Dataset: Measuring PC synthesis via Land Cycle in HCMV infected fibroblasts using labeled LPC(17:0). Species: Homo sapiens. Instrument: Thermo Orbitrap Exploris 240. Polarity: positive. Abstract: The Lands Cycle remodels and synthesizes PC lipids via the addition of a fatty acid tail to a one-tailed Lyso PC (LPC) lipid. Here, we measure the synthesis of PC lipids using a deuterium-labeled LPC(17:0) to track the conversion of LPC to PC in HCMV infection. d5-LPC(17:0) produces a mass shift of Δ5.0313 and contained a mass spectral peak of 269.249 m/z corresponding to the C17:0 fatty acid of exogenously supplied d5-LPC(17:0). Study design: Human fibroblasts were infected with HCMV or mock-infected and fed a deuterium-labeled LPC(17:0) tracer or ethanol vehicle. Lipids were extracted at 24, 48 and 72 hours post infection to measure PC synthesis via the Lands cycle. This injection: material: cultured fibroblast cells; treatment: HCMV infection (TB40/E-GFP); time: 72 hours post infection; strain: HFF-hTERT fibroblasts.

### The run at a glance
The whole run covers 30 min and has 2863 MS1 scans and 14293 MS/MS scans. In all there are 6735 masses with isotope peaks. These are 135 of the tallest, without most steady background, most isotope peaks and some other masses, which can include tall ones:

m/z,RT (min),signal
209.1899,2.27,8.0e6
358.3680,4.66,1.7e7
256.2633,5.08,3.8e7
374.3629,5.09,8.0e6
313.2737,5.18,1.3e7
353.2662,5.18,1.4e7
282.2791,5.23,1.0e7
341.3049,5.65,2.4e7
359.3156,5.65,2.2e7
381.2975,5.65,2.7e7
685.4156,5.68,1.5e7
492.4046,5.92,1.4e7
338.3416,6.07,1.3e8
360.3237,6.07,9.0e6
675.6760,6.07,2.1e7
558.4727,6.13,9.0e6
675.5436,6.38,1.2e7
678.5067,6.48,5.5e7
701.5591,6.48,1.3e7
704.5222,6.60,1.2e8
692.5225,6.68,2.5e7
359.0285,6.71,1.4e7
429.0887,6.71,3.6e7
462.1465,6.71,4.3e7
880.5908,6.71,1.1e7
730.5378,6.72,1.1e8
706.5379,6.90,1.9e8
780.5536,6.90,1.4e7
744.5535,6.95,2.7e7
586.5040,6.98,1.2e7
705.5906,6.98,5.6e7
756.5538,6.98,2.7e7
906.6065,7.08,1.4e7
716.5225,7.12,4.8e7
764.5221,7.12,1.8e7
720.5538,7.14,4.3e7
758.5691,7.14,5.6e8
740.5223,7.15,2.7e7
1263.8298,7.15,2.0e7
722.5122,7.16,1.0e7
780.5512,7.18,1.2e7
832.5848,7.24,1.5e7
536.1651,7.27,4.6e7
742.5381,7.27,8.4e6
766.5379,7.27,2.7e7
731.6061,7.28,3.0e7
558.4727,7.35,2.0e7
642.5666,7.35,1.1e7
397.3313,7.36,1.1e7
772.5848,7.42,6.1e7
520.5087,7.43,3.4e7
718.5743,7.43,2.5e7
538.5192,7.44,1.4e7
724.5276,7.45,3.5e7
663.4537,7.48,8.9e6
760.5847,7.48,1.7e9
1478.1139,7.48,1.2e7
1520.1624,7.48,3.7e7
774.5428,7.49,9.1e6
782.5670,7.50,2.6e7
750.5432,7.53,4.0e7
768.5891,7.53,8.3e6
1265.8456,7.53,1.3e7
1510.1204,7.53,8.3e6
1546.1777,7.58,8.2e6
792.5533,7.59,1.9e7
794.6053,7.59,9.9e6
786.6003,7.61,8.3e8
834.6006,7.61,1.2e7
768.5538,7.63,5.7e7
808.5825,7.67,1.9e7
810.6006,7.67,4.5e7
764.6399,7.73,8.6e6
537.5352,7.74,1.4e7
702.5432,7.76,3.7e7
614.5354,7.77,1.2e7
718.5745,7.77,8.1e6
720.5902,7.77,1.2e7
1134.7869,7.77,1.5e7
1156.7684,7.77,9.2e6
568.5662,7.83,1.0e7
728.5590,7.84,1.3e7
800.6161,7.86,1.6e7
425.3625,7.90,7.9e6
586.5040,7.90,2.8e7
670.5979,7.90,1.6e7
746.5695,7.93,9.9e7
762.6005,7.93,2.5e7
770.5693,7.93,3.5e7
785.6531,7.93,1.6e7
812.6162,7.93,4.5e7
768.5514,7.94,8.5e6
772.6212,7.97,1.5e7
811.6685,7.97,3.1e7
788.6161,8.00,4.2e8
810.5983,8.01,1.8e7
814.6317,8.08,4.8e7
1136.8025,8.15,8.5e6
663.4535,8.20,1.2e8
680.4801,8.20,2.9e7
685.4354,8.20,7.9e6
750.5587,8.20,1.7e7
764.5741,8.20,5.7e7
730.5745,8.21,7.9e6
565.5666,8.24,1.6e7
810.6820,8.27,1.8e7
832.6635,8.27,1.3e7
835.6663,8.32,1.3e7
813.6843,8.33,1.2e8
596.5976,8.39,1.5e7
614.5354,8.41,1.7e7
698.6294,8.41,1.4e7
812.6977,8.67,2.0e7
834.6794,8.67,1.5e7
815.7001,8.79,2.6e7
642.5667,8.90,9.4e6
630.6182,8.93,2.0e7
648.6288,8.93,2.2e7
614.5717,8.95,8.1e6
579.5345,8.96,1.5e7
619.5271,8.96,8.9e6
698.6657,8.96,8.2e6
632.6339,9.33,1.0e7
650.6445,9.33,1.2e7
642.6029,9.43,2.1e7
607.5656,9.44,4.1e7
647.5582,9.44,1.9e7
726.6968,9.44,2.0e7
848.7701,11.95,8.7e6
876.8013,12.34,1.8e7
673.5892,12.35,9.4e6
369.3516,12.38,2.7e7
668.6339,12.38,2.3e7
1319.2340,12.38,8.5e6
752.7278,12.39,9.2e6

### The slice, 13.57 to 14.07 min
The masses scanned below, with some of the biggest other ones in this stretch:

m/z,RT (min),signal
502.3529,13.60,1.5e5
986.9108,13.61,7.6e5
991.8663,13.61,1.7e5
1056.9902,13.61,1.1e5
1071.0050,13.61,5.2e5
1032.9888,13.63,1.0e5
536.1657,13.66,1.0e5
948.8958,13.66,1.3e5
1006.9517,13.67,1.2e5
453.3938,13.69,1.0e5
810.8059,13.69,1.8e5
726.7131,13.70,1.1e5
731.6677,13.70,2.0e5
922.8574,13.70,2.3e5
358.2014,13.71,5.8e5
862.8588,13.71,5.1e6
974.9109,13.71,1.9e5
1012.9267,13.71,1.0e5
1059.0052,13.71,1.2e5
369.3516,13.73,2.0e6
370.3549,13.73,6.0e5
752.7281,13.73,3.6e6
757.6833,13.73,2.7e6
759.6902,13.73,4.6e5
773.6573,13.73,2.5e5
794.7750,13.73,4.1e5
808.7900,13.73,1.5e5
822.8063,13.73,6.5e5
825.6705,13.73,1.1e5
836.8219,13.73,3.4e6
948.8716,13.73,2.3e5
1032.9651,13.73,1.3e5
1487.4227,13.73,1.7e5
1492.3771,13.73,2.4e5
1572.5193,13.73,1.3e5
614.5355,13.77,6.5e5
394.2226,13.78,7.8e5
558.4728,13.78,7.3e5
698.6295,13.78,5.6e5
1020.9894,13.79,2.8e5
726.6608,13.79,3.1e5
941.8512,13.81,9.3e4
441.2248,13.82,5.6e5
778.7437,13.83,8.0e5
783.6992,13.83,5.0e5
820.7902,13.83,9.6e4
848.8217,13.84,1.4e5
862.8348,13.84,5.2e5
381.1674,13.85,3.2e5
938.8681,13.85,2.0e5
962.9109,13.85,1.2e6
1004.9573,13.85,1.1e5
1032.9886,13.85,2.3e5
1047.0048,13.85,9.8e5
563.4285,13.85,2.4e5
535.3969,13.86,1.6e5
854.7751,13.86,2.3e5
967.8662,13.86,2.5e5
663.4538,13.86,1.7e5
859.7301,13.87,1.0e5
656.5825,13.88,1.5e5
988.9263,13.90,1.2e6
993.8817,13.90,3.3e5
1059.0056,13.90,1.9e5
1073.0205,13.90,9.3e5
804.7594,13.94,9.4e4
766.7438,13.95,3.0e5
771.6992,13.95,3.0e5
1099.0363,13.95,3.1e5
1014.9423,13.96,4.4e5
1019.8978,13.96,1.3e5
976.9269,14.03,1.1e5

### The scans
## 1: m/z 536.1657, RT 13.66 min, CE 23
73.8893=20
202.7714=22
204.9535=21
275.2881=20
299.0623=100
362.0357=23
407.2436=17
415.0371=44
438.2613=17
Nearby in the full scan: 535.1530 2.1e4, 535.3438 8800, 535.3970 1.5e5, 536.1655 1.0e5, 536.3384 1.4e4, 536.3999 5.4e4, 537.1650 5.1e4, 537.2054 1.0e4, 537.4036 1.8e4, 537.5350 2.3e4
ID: Reads as siloxane background ion. A better scan would help confirm this.

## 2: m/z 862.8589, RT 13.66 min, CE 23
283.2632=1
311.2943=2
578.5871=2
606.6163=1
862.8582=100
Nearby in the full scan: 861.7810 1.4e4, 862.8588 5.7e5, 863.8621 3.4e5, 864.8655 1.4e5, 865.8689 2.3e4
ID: Best ion formula, uncertain: C56H112NO4+. This ion alone may not settle the call.
Peaks:
862.8582 precursor
606.6163 C40H80NO2+
578.5871 C38H76NO2+
311.2943 C20H39O2+
283.2632 C18H35O2+

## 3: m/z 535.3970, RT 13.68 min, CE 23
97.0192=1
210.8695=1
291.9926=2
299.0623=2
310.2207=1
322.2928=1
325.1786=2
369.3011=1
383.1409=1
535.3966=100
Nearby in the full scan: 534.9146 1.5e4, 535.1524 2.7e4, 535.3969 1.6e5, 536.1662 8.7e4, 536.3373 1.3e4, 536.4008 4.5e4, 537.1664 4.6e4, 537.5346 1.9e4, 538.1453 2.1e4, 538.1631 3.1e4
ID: Best ion formula, uncertain: C30H56NaO6+. This ion alone may not settle the call.

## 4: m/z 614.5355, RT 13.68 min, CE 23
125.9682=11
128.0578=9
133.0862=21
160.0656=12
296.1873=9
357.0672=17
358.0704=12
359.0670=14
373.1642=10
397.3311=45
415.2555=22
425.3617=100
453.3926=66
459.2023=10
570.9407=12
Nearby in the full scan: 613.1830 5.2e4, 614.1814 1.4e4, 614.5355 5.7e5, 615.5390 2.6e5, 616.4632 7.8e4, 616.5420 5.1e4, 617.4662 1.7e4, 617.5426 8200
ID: Best ion formula, uncertain: C36H72NO6+.
Peaks:
453.3926 C28H53O4+
425.3617 C26H49O4+
397.3311 C24H45O4+

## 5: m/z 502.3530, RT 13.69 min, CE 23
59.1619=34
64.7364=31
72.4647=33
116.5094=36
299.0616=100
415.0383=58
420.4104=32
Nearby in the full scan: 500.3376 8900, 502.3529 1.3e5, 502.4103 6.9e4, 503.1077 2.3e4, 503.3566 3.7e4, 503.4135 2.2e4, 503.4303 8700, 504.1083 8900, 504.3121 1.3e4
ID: Reads as siloxane background ion. A better scan would help confirm this.

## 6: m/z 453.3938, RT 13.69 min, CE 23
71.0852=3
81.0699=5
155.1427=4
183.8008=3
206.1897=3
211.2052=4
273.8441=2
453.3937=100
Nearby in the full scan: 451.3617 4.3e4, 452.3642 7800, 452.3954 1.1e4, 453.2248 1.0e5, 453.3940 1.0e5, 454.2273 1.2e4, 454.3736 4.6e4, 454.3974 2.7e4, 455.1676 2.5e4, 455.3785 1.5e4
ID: Best ion formula, uncertain: C28H53O4+. The spectrum may be mixed.
Peaks:
453.3937 precursor
211.2052 C14H27O+
155.1427 C10H19O+
81.0699 C6H9+
71.0852 C5H11+
Ranked candidates for C28H52O4 [M+H]+:
16% didecyl cyclohexane-1,2-dicarboxylate, CCCCCCCCCCOC(=O)C1CCCCC1C(=O)OCCCCCCCCCC
7% bis(8-methylnonyl) cyclohexane-1,2-dicarboxylate, CC(C)CCCCCCCOC(=O)C1CCCCC1C(=O)OCCCCCCCC(C)C
5% CC(C)CCCCCCCCCCCCCOC(=O)C1CCCCC1C(=O)OCC(C)C
4% bis(2,6-dimethyloctyl) cyclohexane-1,4-dicarboxylate, CCC(C)CCCC(C)COC(=O)C1CCC(C(=O)OCC(C)CCCC(C)CC)CC1
3% CC(C)CCCCCCCCCOC(=O)C1CCCCC1C(=O)OCCCCCC(C)C
65% none of these

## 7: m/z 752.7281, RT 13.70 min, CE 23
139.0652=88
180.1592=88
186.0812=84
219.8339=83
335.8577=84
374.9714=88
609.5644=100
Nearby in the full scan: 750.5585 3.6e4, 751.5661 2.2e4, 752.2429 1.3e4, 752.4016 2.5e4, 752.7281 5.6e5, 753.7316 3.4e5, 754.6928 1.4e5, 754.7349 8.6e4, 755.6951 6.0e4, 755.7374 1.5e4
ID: Best ion formula, uncertain: C51H94NO2+. A better scan would help confirm this. Much of the strong signal is not assigned to this ion.

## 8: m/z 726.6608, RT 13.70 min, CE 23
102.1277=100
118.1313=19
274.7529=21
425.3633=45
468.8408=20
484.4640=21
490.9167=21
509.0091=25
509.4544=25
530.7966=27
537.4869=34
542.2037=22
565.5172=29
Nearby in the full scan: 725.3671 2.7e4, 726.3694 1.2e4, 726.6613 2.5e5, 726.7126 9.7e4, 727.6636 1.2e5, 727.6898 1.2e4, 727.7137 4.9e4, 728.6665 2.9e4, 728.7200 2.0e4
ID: The ion is C44H88NO6+. A better scan would help confirm this.
Peaks:
565.5172 C36H69O4+
537.4869 C34H65O4+
425.3633 C26H49O4+

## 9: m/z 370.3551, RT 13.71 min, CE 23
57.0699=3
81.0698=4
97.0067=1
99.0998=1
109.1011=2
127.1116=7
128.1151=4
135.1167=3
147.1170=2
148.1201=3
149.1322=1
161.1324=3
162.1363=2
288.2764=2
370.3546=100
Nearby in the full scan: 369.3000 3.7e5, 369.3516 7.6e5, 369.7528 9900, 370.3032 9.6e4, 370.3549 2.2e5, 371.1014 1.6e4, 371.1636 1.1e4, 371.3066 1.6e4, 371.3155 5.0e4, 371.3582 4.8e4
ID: The ion is C27H45+. The selected precursor is its M+1 isotope peak.

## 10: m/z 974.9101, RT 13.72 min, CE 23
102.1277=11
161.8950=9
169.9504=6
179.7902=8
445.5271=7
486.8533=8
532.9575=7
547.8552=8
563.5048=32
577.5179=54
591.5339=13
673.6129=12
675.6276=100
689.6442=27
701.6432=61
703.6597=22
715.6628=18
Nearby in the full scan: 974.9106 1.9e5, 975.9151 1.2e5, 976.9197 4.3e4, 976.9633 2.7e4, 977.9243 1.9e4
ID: The ion is C62H120NO6+.
Peaks:
703.6597 C46H87O4+
701.6432 C46H85O4+
689.6442 C45H85O4+
675.6276 C44H83O4+
673.6129 C44H81O4+
591.5339 C38H71O4+
577.5179 C37H69O4+

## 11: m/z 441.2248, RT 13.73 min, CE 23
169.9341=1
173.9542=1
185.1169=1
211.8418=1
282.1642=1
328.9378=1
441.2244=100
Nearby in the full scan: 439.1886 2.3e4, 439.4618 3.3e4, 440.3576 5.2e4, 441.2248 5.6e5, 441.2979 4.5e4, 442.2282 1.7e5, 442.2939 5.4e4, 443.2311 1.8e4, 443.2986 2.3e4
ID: Best ion formula, uncertain: C24H34NaO6+. A better scan would help confirm this.

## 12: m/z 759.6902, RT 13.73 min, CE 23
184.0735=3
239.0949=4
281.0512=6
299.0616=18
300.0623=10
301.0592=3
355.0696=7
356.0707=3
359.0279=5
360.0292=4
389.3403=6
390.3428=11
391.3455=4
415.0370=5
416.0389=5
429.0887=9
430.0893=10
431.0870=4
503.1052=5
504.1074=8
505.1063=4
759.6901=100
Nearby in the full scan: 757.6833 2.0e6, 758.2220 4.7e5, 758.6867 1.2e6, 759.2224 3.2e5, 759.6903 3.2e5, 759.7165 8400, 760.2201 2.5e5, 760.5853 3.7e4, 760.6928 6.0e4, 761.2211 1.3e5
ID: Unassigned. The spectrum may be mixed.

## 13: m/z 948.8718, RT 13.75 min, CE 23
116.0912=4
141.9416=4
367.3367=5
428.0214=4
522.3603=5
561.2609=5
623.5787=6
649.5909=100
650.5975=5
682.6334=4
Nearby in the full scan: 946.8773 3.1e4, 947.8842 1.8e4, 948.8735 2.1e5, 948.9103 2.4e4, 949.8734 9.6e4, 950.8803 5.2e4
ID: Best ion formula, uncertain: C63H114NO4+.
Peaks:
649.5909 C45H77O2+
367.3367 C27H43+
Ranked candidates for C63H110O4 [M+NH4]+:
7% CCCCCCCCC=CCCCCCCCC(=O)OCC(C)CCCC(C)C1CCC2C3CC=C4CC(OC(=O)CCCCCCCC=CCCCCCCCC)CCC4(C)C3CCC12C (in silico)
3% CCCCCCCCC=CCCCCCCCC(=O)OC1CCC2(C)C(=CCC3C2CCC2(C)C(C(C)CCC(OC(=O)CCCCCCCC=CCCCCCCCC)C(C)C)CCC32)C1 (in silico)
90% none of these

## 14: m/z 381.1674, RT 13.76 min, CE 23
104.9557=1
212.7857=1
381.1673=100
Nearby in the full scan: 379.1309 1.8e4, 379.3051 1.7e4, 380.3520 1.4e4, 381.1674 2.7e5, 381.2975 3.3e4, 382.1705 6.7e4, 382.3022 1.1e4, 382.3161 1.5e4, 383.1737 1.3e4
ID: Best ion formula, uncertain: C21H26NaO5+. This ion alone may not settle the call.

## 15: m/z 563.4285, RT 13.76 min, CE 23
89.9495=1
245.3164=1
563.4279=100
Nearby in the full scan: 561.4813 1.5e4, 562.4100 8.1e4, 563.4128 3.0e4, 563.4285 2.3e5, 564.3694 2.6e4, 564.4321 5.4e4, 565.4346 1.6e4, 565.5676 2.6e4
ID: Best ion formula, uncertain: C32H60NaO6+. A better scan would help confirm this.

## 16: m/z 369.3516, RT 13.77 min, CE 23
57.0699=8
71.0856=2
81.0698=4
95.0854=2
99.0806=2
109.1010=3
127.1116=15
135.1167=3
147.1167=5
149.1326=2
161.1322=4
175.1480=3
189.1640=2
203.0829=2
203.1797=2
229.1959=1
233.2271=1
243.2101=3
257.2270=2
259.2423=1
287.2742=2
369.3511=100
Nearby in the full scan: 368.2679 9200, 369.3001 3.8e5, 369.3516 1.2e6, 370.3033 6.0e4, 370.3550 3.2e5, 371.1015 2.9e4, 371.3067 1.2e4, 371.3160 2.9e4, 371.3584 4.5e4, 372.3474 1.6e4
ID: The ion is C27H45+. May be an in-source fragment.
Peaks:
369.3511 precursor
287.2742 C21H35+ loss of C6H10
259.2423 C19H31+
257.2270 C19H29+
243.2101 C18H27+
233.2271 C17H29+
229.1959 C17H25+
203.1797 C15H23+
189.1640 C14H21+
175.1480 C13H19+
161.1322 C12H17+
149.1326 C11H17+
147.1167 C11H15+
135.1167 C10H15+
109.1010 C8H13+
95.0854 C7H11+
81.0698 C6H9+
71.0856 C5H11+
57.0699 C4H9+

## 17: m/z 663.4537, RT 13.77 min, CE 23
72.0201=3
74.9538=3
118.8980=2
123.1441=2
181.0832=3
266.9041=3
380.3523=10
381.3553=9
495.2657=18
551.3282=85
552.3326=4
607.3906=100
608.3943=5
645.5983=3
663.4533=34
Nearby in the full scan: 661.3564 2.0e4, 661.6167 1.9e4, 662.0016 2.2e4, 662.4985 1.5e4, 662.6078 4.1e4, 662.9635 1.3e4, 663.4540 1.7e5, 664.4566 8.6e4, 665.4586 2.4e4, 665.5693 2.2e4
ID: Likely Tris(2,4-di-tert-butylphenyl)phosphate, CC(C)(C)c1ccc(OP(=O)(Oc2ccc(C(C)(C)C)cc2C(C)(C)C)Oc2ccc(C(C)(C)C)cc2C(C)(C)C)c(C(C)(C)C)c1 (C42H63O4P, [M+H]+).
Peaks:
663.4533 precursor
607.3906 C38H56O4P+ loss of C4H8
551.3282 C34H48O4P+
495.2657 C30H40O4P+
Ranked candidates for C42H63O4P [M+H]+:
78% Tris(2,4-di-tert-butylphenyl)phosphate, CC(C)(C)c1ccc(OP(=O)(Oc2ccc(C(C)(C)C)cc2C(C)(C)C)Oc2ccc(C(C)(C)C)cc2C(C)(C)C)c(C(C)(C)C)c1
22% none of these

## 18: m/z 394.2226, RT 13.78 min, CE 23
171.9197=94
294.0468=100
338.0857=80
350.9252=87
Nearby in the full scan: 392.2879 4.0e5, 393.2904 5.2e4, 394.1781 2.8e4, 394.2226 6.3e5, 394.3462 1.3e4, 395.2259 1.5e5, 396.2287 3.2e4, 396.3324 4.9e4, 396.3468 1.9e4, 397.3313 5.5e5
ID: Best ion formula, uncertain: C21H32NO6+. A better scan would help confirm this.

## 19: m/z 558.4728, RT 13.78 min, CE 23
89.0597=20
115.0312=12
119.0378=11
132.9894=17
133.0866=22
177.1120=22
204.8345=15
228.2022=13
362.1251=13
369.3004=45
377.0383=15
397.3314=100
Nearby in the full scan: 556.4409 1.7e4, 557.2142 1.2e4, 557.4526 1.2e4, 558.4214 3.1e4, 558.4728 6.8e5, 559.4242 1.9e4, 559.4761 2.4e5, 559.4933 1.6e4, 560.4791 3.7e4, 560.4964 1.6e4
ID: Best ion formula, uncertain: C32H64NO6+.
Peaks:
397.3314 C24H45O4+
369.3004 C22H41O4+

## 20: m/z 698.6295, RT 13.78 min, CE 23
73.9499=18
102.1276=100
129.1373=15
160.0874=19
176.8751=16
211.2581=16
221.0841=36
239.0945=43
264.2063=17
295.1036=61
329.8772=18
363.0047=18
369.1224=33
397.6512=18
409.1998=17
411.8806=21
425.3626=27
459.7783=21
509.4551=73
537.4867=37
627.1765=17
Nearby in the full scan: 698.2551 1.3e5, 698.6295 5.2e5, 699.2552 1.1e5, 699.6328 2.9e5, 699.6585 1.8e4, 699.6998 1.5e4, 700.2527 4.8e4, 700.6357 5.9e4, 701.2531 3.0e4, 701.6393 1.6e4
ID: The ion is C42H84NO6+.

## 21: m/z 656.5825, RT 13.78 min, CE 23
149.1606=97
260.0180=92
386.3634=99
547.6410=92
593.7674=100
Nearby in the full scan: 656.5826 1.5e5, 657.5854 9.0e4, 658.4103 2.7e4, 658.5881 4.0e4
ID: Best ion formula, uncertain: C39H78NO6+.

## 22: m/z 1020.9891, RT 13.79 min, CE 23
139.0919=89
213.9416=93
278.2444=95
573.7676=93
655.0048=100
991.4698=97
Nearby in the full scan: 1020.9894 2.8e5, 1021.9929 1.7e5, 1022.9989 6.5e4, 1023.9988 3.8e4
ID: Best ion formula, uncertain: C65H130NO6+. Much of the strong signal is not assigned to this ion.

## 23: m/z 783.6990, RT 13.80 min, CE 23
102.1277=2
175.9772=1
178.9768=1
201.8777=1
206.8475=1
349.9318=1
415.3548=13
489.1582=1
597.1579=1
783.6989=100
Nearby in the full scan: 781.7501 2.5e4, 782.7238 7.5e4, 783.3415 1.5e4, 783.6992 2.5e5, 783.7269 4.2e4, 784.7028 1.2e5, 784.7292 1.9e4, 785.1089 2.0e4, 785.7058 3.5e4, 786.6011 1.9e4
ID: Best ion formula, uncertain: C53H92NaO2+. This ion alone may not settle the call.
Peaks:
783.6989 precursor
415.3548 C26H48NaO2+

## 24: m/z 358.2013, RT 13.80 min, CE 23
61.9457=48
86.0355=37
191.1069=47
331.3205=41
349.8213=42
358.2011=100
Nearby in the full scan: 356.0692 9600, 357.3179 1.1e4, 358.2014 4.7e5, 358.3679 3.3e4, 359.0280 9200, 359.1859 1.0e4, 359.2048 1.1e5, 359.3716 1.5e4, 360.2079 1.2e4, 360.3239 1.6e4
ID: Best ion formula, uncertain: C21H28NO4+.

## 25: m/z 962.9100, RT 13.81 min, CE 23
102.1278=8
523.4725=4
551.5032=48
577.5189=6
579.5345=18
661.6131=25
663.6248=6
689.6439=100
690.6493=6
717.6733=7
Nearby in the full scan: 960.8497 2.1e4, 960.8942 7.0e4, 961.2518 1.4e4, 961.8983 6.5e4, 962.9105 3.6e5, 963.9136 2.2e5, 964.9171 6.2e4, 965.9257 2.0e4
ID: triacylglycerol; TG 58:1; C61H116O6; [M+NH4]+. Sum composition; the individual chains are not resolved.
Peaks:
717.6733 C47H89O4+
689.6439 C45H85O4+
661.6131 C43H81O4+
579.5345 C37H71O4+
577.5189 C37H69O4+
551.5032 C35H67O4+
102.1278 C6H16N+

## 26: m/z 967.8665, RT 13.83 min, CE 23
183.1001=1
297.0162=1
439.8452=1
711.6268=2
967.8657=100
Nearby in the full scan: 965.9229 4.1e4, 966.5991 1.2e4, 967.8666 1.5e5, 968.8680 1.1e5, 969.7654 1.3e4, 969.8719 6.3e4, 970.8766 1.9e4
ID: Elutes with scan 25, and the two masses fit one molecule, C61H116O6, as [M+NH4]+ there and [M+Na]+ here. So this ion is probably C61H116NaO6+.

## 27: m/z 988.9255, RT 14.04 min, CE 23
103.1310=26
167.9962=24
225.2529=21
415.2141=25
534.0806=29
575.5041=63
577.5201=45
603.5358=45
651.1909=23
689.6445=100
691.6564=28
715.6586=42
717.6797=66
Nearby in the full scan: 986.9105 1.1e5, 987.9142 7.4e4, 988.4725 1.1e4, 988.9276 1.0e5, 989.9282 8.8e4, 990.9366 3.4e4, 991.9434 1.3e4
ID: The ion is C63H122NO6+. Likely class: Glycerolipids.
Peaks:
715.6586 C47H87O4+
689.6445 C45H85O4+
603.5358 C39H71O4+
577.5201 C37H69O4+
575.5041 C37H67O4+

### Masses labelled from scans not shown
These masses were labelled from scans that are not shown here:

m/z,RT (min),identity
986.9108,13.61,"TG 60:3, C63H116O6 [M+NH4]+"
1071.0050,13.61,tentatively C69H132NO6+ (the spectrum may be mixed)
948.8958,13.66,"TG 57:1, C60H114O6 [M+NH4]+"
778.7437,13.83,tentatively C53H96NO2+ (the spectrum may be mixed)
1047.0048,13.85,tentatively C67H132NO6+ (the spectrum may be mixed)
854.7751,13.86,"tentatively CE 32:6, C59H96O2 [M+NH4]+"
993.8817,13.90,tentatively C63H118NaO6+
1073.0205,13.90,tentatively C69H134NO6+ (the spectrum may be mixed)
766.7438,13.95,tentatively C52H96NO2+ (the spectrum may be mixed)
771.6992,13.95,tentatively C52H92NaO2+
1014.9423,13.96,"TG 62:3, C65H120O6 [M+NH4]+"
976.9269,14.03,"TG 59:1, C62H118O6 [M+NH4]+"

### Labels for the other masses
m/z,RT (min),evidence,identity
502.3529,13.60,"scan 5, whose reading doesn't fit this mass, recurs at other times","unknown (perhaps background, or a peak's tail)"
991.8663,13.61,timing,probably [M+Na]+ of the molecule that gives 986.9108 (TG 60:3)
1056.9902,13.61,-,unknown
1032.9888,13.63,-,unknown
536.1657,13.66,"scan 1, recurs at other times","probably a siloxane background ion (perhaps background, or a peak's tail)"
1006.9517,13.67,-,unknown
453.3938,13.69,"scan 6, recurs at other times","tentatively C28H53O4+ (the spectrum may be mixed) (perhaps background, or a peak's tail)"
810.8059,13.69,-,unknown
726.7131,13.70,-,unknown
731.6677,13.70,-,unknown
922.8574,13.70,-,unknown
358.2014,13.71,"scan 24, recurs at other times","tentatively C21H28NO4+ (perhaps background, or a peak's tail)"
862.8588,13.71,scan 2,tentatively C56H112NO4+
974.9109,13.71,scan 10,C62H120NO6+
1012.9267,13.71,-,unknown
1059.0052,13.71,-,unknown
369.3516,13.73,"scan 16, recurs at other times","C27H45+ (perhaps background, or a peak's tail)"
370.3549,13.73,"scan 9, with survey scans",probably an isotope peak of 369.3516
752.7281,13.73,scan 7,"tentatively C51H94NO2+ (the spectrum may be mixed), which with 757.6833, 773.6573, 1492.3771 and 1487.4227 fits [M+NH4]+ of C51H90O2"
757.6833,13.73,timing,probably [M+Na]+ of the molecule that gives 752.7281 (tentatively C51H90O2)
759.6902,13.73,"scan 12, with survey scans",probably an isotope peak of 757.6833
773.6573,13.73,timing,probably [M+K]+ of the molecule that gives 752.7281 (tentatively C51H90O2)
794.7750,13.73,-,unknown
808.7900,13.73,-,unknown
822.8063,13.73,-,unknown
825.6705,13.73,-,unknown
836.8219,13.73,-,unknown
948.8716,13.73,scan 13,tentatively C63H114NO4+
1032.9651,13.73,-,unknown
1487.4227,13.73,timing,probably [2M+NH4]+ of the molecule that gives 752.7281 (tentatively C51H90O2)
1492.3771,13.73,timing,probably [2M+Na]+ of the molecule that gives 752.7281 (tentatively C51H90O2)
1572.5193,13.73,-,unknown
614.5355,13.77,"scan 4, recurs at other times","tentatively C36H72NO6+ (perhaps background, or a peak's tail)"
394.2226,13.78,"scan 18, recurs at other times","tentatively C21H32NO6+ (perhaps background, or a peak's tail)"
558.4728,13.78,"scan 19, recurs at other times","tentatively C32H64NO6+ (perhaps background, or a peak's tail)"
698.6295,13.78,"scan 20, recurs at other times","probably C42H84NO6+ (perhaps background, or a peak's tail)"
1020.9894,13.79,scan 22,tentatively C65H130NO6+ (the spectrum may be mixed)
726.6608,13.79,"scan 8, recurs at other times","probably C44H88NO6+ (perhaps background, or a peak's tail)"
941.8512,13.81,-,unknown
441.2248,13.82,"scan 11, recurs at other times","tentatively C24H34NaO6+ (perhaps background, or a peak's tail)"
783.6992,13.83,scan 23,tentatively C53H92NaO2+
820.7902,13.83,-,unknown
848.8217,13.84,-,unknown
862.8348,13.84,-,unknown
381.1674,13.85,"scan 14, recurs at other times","tentatively C21H26NaO5+ (perhaps background, or a peak's tail)"
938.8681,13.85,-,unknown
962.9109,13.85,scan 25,"TG 58:1, C61H116O6 [M+NH4]+"
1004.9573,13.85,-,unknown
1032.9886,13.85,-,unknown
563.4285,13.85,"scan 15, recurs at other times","tentatively C32H60NaO6+ (perhaps background, or a peak's tail)"
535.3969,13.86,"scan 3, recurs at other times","tentatively C30H56NaO6+ (perhaps background, or a peak's tail)"
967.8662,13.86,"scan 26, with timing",probably [M+Na]+ of the molecule that gives 962.9109 (TG 58:1)
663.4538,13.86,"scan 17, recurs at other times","likely Tris(2,4-di-tert-butylphenyl)phosphate, C42H63O4P [M+H]+, usually a lab contaminant (perhaps background, or a peak's tail)"
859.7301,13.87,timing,probably [M+Na]+ of the molecule that gives 854.7751 (tentatively CE 32:6)
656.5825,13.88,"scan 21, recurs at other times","tentatively C39H78NO6+ (perhaps background, or a peak's tail)"
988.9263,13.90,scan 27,C63H122NO6+
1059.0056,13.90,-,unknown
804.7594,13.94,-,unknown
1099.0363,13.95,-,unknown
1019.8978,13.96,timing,probably [M+Na]+ of the molecule that gives 1014.9423 (TG 62:3)

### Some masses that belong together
- At 13.61 min, 2 masses probably come from one molecule, TG 60:3 (C63H116O6): 986.9108 [M+NH4]+ and 991.8663 [M+Na]+.
- At 13.73 min, 5 masses probably come from one molecule, C51H90O2: 752.7281 [M+NH4]+, 757.6833 [M+Na]+, 773.6573 [M+K]+, 1492.3771 [2M+Na]+ and 1487.4227 [2M+NH4]+.
- At 13.85 min, 2 masses probably come from one molecule, TG 58:1 (C61H116O6): 962.9109 [M+NH4]+ and 967.8662 [M+Na]+.
- At 13.86 min, 2 masses probably come from one molecule, tentatively CE 32:6 (C59H96O2): 854.7751 [M+NH4]+ and 859.7301 [M+Na]+.
- At 13.96 min, 2 masses probably come from one molecule, TG 62:3 (C65H120O6): 1014.9423 [M+NH4]+ and 1019.8978 [M+Na]+.